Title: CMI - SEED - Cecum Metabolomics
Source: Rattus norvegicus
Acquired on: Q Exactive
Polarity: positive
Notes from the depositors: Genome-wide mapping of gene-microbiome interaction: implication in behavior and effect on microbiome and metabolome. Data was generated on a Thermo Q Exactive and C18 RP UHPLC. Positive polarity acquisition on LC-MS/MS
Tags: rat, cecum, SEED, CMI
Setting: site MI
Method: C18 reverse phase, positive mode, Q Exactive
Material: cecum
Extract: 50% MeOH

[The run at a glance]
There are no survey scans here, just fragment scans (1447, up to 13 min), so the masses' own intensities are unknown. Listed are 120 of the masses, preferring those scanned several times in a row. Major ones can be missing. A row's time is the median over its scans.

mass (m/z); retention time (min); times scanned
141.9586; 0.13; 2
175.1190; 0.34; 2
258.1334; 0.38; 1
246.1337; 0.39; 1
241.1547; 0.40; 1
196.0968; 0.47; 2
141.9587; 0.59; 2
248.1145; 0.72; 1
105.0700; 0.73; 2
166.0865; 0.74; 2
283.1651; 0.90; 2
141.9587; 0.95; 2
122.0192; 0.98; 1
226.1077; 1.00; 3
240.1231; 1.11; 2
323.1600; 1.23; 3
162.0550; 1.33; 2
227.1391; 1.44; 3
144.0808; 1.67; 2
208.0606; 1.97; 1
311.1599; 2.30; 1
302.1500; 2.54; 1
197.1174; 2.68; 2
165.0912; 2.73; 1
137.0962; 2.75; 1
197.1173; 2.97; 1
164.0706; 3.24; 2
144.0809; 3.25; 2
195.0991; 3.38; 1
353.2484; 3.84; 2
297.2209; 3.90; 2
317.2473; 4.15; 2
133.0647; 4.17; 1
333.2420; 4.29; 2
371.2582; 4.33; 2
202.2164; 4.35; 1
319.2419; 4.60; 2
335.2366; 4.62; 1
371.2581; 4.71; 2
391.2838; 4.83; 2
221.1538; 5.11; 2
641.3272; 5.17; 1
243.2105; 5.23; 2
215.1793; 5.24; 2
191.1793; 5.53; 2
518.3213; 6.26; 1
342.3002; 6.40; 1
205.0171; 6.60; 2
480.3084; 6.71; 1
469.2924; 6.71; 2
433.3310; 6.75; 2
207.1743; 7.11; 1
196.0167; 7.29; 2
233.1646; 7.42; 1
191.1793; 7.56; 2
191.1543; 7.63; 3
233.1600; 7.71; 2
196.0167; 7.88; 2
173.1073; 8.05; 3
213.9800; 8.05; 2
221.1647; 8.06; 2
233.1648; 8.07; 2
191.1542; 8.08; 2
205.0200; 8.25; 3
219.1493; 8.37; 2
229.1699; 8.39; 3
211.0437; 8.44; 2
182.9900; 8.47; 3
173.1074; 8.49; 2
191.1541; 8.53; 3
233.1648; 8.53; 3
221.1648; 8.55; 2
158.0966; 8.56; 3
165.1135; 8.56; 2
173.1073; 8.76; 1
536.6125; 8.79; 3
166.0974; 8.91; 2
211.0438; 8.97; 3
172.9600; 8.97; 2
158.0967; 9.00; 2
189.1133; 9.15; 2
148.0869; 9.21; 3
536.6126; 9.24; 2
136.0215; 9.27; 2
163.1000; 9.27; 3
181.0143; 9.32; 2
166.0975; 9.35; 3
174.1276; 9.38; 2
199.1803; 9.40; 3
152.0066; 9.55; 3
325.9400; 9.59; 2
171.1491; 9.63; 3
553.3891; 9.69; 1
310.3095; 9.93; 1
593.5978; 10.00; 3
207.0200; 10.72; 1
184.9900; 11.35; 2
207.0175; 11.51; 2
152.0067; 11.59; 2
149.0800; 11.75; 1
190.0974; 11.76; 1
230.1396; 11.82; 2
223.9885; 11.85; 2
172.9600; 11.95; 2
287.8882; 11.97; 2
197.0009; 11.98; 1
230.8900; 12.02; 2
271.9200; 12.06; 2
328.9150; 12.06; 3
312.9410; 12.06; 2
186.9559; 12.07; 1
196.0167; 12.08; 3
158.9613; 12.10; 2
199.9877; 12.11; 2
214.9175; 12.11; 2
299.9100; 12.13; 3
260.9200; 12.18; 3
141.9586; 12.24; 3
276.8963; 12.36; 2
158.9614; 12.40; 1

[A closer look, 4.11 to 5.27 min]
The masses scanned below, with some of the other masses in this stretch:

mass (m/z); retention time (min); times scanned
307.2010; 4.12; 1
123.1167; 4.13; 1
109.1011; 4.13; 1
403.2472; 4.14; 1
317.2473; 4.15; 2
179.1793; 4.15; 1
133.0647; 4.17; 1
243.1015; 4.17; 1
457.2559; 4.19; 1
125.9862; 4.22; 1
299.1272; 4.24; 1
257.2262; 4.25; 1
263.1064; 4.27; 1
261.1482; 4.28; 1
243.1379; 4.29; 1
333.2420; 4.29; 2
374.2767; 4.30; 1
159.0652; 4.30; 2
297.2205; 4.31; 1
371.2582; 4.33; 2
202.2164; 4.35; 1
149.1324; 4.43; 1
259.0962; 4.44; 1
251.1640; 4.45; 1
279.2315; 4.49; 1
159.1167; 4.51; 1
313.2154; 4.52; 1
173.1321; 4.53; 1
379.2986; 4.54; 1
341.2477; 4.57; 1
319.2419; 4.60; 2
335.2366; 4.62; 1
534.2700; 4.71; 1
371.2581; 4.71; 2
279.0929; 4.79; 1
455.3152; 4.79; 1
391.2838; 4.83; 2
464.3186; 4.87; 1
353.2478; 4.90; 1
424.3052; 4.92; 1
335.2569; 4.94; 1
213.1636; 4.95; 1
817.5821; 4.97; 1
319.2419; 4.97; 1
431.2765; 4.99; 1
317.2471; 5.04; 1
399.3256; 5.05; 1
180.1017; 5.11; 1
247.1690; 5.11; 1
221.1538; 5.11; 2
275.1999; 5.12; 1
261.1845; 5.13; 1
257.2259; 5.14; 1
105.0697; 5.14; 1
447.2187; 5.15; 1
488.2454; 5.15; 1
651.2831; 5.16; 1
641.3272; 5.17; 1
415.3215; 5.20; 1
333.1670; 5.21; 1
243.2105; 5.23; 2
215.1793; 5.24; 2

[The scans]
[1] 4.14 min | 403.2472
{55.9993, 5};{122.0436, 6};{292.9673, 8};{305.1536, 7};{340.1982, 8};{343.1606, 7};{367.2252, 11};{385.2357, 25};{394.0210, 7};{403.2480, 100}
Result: Ion formula probably C24H35O5+.
Peak assignments: 403.2480: precursor; 385.2357: C24H33O4+ (loss of H2O); 367.2252: C24H31O3+ (loss of 2 H2O); 305.1536: C21H21O2+

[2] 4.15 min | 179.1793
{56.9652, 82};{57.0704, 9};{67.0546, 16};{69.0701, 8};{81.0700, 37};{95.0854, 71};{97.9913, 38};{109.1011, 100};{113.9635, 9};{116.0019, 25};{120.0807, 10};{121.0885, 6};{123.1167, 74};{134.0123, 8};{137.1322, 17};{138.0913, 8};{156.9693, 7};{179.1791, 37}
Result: The ion is C13H23+.
Peak assignments: 179.1791: precursor; 137.1322: C10H17+ (loss of C3H6); 123.1167: C9H15+ (loss of C4H8); 109.1011: C8H13+ (loss of C5H10); 95.0854: C7H11+ (loss of C6H12); 81.0700: C6H9+ (loss of C7H14); 69.0701: C5H9+; 67.0546: C5H7+; 57.0704: C4H9+

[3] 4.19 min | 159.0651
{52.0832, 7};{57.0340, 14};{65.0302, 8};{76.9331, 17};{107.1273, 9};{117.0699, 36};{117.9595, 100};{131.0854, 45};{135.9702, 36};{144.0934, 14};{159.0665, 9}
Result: Ion formula probably C7H11O4+. A better scan would help confirm this.

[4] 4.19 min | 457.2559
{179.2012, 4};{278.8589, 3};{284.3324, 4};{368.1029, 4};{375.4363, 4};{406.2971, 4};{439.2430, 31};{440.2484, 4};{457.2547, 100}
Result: The ion is C25H38NaO6+. A better scan would help confirm this.

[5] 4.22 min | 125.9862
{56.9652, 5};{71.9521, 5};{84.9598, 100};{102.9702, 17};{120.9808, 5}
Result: Likely calcium adduct ion: CaC3H4NO2+.

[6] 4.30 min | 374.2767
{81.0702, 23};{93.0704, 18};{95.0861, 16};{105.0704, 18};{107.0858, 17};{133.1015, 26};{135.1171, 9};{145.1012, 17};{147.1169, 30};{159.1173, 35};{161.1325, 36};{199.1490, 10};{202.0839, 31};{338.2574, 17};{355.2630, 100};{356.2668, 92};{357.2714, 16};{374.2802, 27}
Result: The ion is C24H37O3+. Class: Steroids and steroid derivatives. The selected precursor is its M+1 isotope peak.

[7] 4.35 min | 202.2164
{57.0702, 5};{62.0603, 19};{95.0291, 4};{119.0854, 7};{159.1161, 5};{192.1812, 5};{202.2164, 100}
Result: The ion is C12H28NO+.
Peak assignments: 202.2164: precursor; 62.0603: C2H8NO+; 57.0702: C4H9+

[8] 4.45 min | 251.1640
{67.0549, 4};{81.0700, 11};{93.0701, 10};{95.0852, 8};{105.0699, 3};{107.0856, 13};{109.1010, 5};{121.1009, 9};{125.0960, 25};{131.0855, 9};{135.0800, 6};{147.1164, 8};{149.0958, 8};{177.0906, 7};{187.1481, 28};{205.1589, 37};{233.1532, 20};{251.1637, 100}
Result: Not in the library, but it fragments like Damsin (C=C1C(=O)OC2C1CCC(C)C1CCC(=O)C12C) offset by +2.0157 = +H2. Likely C15H22O3, observed as [M+H]+. The scaffold is a hypothesis.
Peak assignments: 251.1637: precursor; 233.1532: C15H21O2+ (loss of H2O); 205.1589: C14H21O+ (loss of CH2O2); 187.1481: C14H19+ (loss of CH2O2 + H2O); 177.0906: C11H13O2+ (loss of C4H10O); 149.0958: C10H13O+; 147.1164: C11H15+; 135.0800: C9H11O+; 131.0855: C10H11+; 125.0960: C8H13O+; 121.1009: C9H13+; 109.1010: C8H13+; 107.0856: C8H11+; 105.0699: C8H9+; 95.0852: C7H11+; 93.0701: C7H9+; 81.0700: C6H9+; 67.0549: C5H7+

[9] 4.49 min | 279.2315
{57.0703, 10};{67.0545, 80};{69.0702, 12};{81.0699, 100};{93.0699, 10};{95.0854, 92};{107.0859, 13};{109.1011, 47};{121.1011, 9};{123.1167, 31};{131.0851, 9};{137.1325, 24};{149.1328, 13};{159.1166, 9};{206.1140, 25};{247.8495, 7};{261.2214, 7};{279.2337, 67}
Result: C18H30O2, [M+H]+: FA 18:3 or an isomer (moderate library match).
Peak assignments: 279.2337: precursor; 137.1325: C10H17+; 123.1167: C9H15+; 121.1011: C9H13+; 109.1011: C8H13+; 95.0854: C7H11+; 93.0699: C7H9+; 81.0699: C6H9+; 69.0702: C5H9+; 67.0545: C5H7+

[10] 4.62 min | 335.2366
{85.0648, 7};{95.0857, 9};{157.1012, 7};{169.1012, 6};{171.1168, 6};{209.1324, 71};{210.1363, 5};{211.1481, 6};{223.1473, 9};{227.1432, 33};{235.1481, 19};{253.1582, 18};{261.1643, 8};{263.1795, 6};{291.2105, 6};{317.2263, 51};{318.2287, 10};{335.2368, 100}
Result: Ion formula probably C24H31O+.
Peak assignments: 335.2368: precursor; 317.2263: C24H29+ (loss of H2O); 291.2105: C22H27+ (loss of C2H4O); 263.1795: C20H23+ (loss of C4H8O); 261.1643: C20H21+ (loss of C4H10O); 253.1582: C18H21O+ (loss of C6H10); 235.1481: C18H19+; 227.1432: C16H19O+; 223.1473: C17H19+; 211.1481: C16H19+; 209.1324: C16H17+; 171.1168: C13H15+; 169.1012: C13H13+; 157.1012: C12H13+; 95.0857: C7H11+; 85.0648: C5H9O+

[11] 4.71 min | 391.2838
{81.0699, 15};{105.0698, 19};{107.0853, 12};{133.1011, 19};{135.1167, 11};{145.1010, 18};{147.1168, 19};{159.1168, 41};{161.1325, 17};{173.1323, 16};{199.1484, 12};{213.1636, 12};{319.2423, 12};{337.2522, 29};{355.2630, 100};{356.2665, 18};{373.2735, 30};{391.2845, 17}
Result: Likely formula C24H38O4 ([M+H]+, ion C24H39O4+). Class: Steroids and steroid derivatives.
Chance of each structure for C24H38O4 [M+H]+: CC(CCC(=O)O)C1CCC2C3CC(=O)C4CC(O)CCC4(C)C3CCC12C 0.09; 3beta,7beta-Dihydroxychol-5-en-24-oic Acid, CC(CCC(=O)O)C1CCC2C3C(O)C=C4CC(O)CCC4(C)C3CCC12C 0.05; not listed 0.86
Peak assignments: 391.2845: precursor; 373.2735: C24H37O3+ (loss of H2O); 355.2630: C24H35O2+ (loss of 2 H2O); 337.2522: C24H33O+ (loss of 3 H2O); 319.2423: C24H31+; 213.1636: C16H21+; 199.1484: C15H19+; 173.1323: C13H17+; 161.1325: C12H17+; 159.1168: C12H15+; 147.1168: C11H15+; 145.1010: C11H13+; 135.1167: C10H15+; 133.1011: C10H13+; 107.0853: C8H11+; 105.0698: C8H9+; 81.0699: C6H9+

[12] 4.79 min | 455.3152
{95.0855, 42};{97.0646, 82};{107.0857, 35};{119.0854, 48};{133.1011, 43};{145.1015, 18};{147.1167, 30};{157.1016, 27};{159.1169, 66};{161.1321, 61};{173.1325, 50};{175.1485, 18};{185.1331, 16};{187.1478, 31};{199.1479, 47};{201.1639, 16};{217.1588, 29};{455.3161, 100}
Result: The ion is C29H43O4+.
Peak assignments: 455.3161: precursor; 217.1588: C15H21O+; 201.1639: C15H21+; 199.1479: C15H19+; 187.1478: C14H19+; 185.1331: C14H17+; 175.1485: C13H19+; 173.1325: C13H17+; 161.1321: C12H17+; 159.1169: C12H15+; 157.1016: C12H13+; 147.1167: C11H15+; 145.1015: C11H13+; 133.1011: C10H13+; 119.0854: C9H11+; 107.0857: C8H11+; 97.0646: C6H9O+; 95.0855: C7H11+

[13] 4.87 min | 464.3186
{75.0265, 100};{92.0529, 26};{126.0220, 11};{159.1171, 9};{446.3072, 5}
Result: Likely formula C27H45NO3S ([M+H]+, ion C27H46NO3S+). Class: Steroids and steroid derivatives.
Chance of each structure for C27H45NO3S [M+H]+: CSCCNC(=O)CCC(C)C1CCC2C3C(=O)CC4CC(O)CCC4(C)C3CCC12C (in silico) 0.15; not listed 0.85
Peak assignments: 446.3072: C27H44NO2S+ (loss of H2O); 159.1171: C12H15+; 126.0220: C2H8NO3S+; 92.0529: C3H10NS+; 75.0265: C3H7S+

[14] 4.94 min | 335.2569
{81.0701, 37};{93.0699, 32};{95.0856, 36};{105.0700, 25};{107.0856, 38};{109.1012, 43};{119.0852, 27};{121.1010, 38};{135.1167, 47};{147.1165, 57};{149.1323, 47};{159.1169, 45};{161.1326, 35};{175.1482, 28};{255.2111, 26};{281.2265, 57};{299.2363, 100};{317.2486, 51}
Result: Level 3: C21H34O3 | [M+H]+ | 11-Keto-pregnanediol or isomer | CC(O)C1CCC2C3CCC4CC(O)CCC4(C)C3C(=O)CC12C. Class: Steroids and steroid derivatives.
Peak assignments: 317.2486: C21H33O2+ (loss of H2O); 299.2363: C21H31O+ (loss of 2 H2O); 281.2265: C21H29+ (loss of 3 H2O); 255.2111: C19H27+; 175.1482: C13H19+; 161.1326: C12H17+; 159.1169: C12H15+; 149.1323: C11H17+; 147.1165: C11H15+; 135.1167: C10H15+; 121.1010: C9H13+; 119.0852: C9H11+; 109.1012: C8H13+; 107.0856: C8H11+; 105.0700: C8H9+; 95.0856: C7H11+

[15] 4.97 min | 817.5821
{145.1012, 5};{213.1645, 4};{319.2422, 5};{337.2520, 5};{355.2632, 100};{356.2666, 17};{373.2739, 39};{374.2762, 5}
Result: The ion is C48H81O10+. Class: Steroids and steroid derivatives.
Peak assignments: 373.2739: C24H37O3+; 355.2632: C24H35O2+; 337.2520: C24H33O+; 319.2422: C24H31+; 145.1012: C11H13+

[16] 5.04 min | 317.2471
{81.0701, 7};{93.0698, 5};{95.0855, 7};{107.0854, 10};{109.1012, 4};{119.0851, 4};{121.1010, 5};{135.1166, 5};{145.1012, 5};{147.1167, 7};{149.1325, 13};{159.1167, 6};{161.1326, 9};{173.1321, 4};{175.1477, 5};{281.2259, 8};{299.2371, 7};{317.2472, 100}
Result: Likely formula C21H32O2 ([M+H]+, ion C21H33O2+).
Peak assignments: 317.2472: precursor; 299.2371: C21H31O+ (loss of H2O); 281.2259: C21H29+ (loss of 2 H2O); 175.1477: C13H19+; 173.1321: C13H17+; 161.1326: C12H17+; 159.1167: C12H15+; 149.1325: C11H17+; 147.1167: C11H15+; 145.1012: C11H13+; 135.1166: C10H15+; 121.1010: C9H13+; 119.0851: C9H11+; 109.1012: C8H13+; 107.0854: C8H11+; 95.0855: C7H11+; 93.0698: C7H9+; 81.0701: C6H9+

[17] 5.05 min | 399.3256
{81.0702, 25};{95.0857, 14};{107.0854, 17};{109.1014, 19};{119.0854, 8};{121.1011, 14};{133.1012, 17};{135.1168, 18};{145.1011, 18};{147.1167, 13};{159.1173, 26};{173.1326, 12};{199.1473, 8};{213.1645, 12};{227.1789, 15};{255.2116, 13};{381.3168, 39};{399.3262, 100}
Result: The ion is C27H43O2+. Class: Steroids and steroid derivatives.
Peak assignments: 399.3262: precursor; 381.3168: C27H41O+ (loss of H2O); 255.2116: C19H27+; 227.1789: C17H23+; 213.1645: C16H21+; 199.1473: C15H19+; 173.1326: C13H17+; 159.1173: C12H15+; 147.1167: C11H15+; 145.1011: C11H13+; 135.1168: C10H15+; 133.1012: C10H13+; 121.1011: C9H13+; 119.0854: C9H11+; 109.1014: C8H13+; 107.0854: C8H11+; 95.0857: C7H11+; 81.0702: C6H9+

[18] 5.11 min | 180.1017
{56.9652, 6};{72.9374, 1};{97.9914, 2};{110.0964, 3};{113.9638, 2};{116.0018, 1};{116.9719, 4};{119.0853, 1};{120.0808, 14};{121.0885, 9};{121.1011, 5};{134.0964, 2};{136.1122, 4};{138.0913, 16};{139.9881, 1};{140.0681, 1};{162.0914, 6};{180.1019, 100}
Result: The ion is C10H14NO2+.
Peak assignments: 180.1019: precursor; 162.0914: C10H12NO+ (loss of H2O); 138.0913: C8H12NO+ (loss of C2H2O); 136.1122: C9H14N+ (loss of CO2); 134.0964: C9H12N+ (loss of CH2O2); 121.1011: C9H13+ (loss of CHNO2); 121.0885: C8H11N+•; 120.0808: C8H10N+ (loss of C2H4O2); 119.0853: C9H11+ (loss of CH3NO2); 110.0964: C7H12N+ (loss of C3H2O2)

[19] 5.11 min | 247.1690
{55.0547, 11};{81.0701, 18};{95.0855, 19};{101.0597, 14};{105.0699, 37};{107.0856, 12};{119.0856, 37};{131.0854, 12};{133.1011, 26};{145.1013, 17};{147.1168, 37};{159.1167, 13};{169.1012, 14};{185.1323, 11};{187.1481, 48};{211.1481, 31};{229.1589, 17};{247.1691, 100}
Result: The ion is C16H23O2+.
Peak assignments: 247.1691: precursor; 229.1589: C16H21O+ (loss of H2O); 211.1481: C16H19+ (loss of 2 H2O); 187.1481: C14H19+ (loss of C2H4O2); 185.1323: C14H17+ (loss of C2H6O2); 169.1012: C13H13+; 159.1167: C12H15+ (loss of C4H8O2); 147.1168: C11H15+; 145.1013: C11H13+; 133.1011: C10H13+; 131.0854: C10H11+; 119.0856: C9H11+; 107.0856: C8H11+; 105.0699: C8H9+; 101.0597: C5H9O2+; 95.0855: C7H11+; 81.0701: C6H9+; 55.0547: C4H7+

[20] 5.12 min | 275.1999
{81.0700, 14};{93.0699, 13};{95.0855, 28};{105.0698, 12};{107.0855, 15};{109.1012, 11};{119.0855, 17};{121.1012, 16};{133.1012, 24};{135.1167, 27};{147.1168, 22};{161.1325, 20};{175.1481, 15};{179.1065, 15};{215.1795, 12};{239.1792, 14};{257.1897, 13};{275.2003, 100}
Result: The ion is C18H27O2+.
Peak assignments: 275.2003: precursor; 257.1897: C18H25O+ (loss of H2O); 239.1792: C18H23+ (loss of 2 H2O); 215.1795: C16H23+ (loss of C2H4O2); 179.1065: C11H15O2+ (loss of C7H12); 175.1481: C13H19+; 161.1325: C12H17+; 147.1168: C11H15+; 135.1167: C10H15+; 133.1012: C10H13+; 121.1012: C9H13+; 119.0855: C9H11+; 109.1012: C8H13+; 107.0855: C8H11+; 105.0698: C8H9+; 95.0855: C7H11+; 93.0699: C7H9+; 81.0700: C6H9+

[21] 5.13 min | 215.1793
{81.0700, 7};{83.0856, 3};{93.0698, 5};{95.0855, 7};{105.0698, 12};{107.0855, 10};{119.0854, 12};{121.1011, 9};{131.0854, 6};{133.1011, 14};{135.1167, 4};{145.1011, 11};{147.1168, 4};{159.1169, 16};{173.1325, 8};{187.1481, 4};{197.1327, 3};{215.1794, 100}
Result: The ion is C16H23+.
Peak assignments: 215.1794: precursor; 187.1481: C14H19+ (loss of C2H4); 173.1325: C13H17+ (loss of C3H6); 159.1169: C12H15+ (loss of C4H8); 147.1168: C11H15+ (loss of C5H8); 145.1011: C11H13+ (loss of C5H10); 135.1167: C10H15+ (loss of C6H8); 133.1011: C10H13+ (loss of C6H10); 131.0854: C10H11+ (loss of C6H12); 121.1011: C9H13+ (loss of C7H10); 119.0854: C9H11+ (loss of C7H12); 107.0855: C8H11+; 105.0698: C8H9+; 95.0855: C7H11+; 93.0698: C7H9+; 83.0856: C6H11+; 81.0700: C6H9+

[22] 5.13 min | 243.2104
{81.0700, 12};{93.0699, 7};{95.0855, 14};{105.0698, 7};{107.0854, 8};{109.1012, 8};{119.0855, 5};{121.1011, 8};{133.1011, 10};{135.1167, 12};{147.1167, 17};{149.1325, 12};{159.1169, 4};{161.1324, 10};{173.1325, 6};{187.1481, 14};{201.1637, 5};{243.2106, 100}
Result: The ion is C18H27+.
Peak assignments: 243.2106: precursor; 201.1637: C15H21+ (loss of C3H6); 187.1481: C14H19+ (loss of C4H8); 173.1325: C13H17+ (loss of C5H10); 161.1324: C12H17+ (loss of C6H10); 159.1169: C12H15+ (loss of C6H12); 149.1325: C11H17+ (loss of C7H10); 147.1167: C11H15+ (loss of C7H12); 135.1167: C10H15+; 133.1011: C10H13+; 121.1011: C9H13+; 119.0855: C9H11+; 109.1012: C8H13+; 107.0854: C8H11+; 105.0698: C8H9+; 95.0855: C7H11+; 93.0699: C7H9+; 81.0700: C6H9+

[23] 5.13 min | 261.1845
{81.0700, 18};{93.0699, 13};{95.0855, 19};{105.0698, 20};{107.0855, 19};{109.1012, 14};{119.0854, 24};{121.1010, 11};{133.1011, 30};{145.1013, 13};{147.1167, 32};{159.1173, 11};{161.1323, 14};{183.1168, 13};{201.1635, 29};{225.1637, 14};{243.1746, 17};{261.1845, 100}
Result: The ion is C17H25O2+.
Peak assignments: 261.1845: precursor; 243.1746: C17H23O+ (loss of H2O); 225.1637: C17H21+ (loss of 2 H2O); 201.1635: C15H21+ (loss of C2H4O2); 183.1168: C14H15+; 161.1323: C12H17+; 159.1173: C12H15+; 147.1167: C11H15+; 145.1013: C11H13+; 133.1011: C10H13+; 121.1010: C9H13+; 119.0854: C9H11+; 109.1012: C8H13+; 107.0855: C8H11+; 105.0698: C8H9+; 95.0855: C7H11+; 93.0699: C7H9+; 81.0700: C6H9+

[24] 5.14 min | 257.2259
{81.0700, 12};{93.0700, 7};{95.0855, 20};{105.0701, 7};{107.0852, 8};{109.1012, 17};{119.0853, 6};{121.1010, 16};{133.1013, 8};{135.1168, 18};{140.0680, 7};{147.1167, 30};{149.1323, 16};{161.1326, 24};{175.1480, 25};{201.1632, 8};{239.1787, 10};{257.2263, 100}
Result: The ion is C19H29+.
Chance of each structure: Androstane-3,17-diol, CC12CCC3C(CCC4CC(O)CCC43C)C1CCC2O as [M+H-2H2O]+ 0.17; CC12CCCC1C1CC=C3CC(O)CCC3(C)C1CC2 as [M+H-H2O]+ 0.09; CC12CCCC=C1CCC1C2CCC2(C)C(O)CCC12 as [M+H-H2O]+ 0.09; not listed 0.65
Peak assignments: 257.2263: precursor; 201.1632: C15H21+ (loss of C4H8); 175.1480: C13H19+ (loss of C6H10); 161.1326: C12H17+ (loss of C7H12); 149.1323: C11H17+; 147.1167: C11H15+; 135.1168: C10H15+; 133.1013: C10H13+; 121.1010: C9H13+; 119.0853: C9H11+; 109.1012: C8H13+; 107.0852: C8H11+; 105.0701: C8H9+; 95.0855: C7H11+; 93.0700: C7H9+; 81.0700: C6H9+

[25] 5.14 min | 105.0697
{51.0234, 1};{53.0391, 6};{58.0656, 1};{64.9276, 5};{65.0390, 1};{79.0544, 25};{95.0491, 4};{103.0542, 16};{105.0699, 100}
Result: The ion is C8H9+.
Peak assignments: 105.0699: precursor; 79.0544: C6H7+ (loss of C2H2); 65.0390: C5H5+ (loss of C3H4); 53.0391: C4H5+ (loss of C4H4)

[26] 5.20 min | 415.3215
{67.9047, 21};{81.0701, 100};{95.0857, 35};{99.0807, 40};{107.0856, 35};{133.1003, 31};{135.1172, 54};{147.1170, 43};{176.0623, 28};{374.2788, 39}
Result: The ion is C27H43O3+. Class: Steroids and steroid derivatives.
Chance of each structure for C27H42O3 [M+H]+: CC(=O)C1=CCC2C3CCC4CC(OC(=O)CCC(C)C)CCC4(C)C3CCC12C 0.19; C=CCOC(=O)CCC(C)C1CCC2C3CC=C4CC(O)CCC4(C)C3CCC12C 0.06; diosgenin, CC1CCC2(OC1)OC1CC3C4CC=C5CC(O)CCC5(C)C4CCC3(C)C1C2C 0.04; CCCCCC(=O)OC1CCC2(C)C(CCC3C4CC=C(C(C)=O)C4(C)CCC32)C1 0.03; CC(C)CC=CC(C(=O)O)C1=CCC2(C)C(CCC3C4CCC(O)C4(C)CCC32)C1 0.03; not listed 0.65
Peak assignments: 147.1170: C11H15+; 135.1172: C10H15+; 133.1003: C10H13+; 107.0856: C8H11+; 99.0807: C6H11O+; 95.0857: C7H11+; 81.0701: C6H9+

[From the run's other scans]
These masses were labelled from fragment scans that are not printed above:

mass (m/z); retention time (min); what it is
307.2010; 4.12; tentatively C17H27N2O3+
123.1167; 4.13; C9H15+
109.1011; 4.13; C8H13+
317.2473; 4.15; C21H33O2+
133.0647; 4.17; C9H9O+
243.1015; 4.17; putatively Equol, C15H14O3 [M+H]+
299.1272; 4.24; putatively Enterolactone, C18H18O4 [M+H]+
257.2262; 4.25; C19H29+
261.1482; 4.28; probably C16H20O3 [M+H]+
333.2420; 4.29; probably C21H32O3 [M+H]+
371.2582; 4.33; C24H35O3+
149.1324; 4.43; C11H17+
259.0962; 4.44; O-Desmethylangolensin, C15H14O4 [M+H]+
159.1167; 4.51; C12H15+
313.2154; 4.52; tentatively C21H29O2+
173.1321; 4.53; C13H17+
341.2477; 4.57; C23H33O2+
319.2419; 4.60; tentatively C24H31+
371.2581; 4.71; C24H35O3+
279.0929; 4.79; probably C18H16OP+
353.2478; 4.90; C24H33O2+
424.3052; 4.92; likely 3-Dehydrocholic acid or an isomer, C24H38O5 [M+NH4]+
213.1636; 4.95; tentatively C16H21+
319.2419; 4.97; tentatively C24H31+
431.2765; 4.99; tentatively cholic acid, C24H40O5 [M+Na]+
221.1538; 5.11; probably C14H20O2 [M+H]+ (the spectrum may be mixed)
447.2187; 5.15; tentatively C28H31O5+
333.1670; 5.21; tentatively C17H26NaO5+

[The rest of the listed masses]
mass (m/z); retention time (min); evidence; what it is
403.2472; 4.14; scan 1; tentatively C24H35O5+
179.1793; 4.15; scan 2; C13H23+
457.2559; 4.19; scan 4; probably C25H38NaO6+
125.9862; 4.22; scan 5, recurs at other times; probably a calcium adduct ion (perhaps background, or a peak's tail)
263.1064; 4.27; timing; probably [M+H-2H2O]+ of the molecule that gives 299.1272 (putatively Enterolactone)
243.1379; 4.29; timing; probably [M+H-H2O]+ of the molecule that gives 261.1482 (C16H20O3)
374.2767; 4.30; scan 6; perhaps an isotope peak of C24H37O3+
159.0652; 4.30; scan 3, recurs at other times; tentatively C7H11O4+ (perhaps background, or a peak's tail)
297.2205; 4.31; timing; probably [M+H-2H2O]+ of the molecule that gives 333.2420 (C21H32O3)
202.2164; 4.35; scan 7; C12H28NO+
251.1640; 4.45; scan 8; probably C15H22O3 [M+H]+
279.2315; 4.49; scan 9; tentatively FA 18:3 or an isomer, C18H30O2 [M+H]+
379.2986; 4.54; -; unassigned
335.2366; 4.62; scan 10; tentatively C24H31O+
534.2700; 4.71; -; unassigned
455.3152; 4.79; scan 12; C29H43O4+
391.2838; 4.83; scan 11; probably C24H38O4 [M+H]+
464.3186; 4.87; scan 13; probably C27H45NO3S [M+H]+
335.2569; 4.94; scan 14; tentatively 11-Keto-pregnanediol or an isomer, C21H34O3 [M+H]+
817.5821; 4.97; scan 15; C48H81O10+
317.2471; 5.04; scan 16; probably C21H32O2 [M+H]+
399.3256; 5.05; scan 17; C27H43O2+
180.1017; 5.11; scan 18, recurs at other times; C10H14NO2+ (perhaps background, or a peak's tail)
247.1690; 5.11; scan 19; C16H23O2+
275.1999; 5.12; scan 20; C18H27O2+
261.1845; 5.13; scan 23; C17H25O2+
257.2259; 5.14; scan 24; C19H29+
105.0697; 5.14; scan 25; C8H9+
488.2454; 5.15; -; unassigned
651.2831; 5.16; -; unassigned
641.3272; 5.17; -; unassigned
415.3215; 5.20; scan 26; C27H43O3+
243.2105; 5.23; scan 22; C18H27+
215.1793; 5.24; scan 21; C16H23+

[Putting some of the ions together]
- At 4.24 min, 2 masses probably come from one molecule, putatively Enterolactone (C18H18O4): 299.1272 [M+H]+ and 263.1064 [M+H-2H2O]+.
- At 4.28 min, 2 masses probably come from one molecule, C16H20O3: 261.1482 [M+H]+ and 243.1379 [M+H-H2O]+.
- At 4.29 min, 2 masses probably come from one molecule, C21H32O3: 333.2420 [M+H]+ and 297.2205 [M+H-2H2O]+.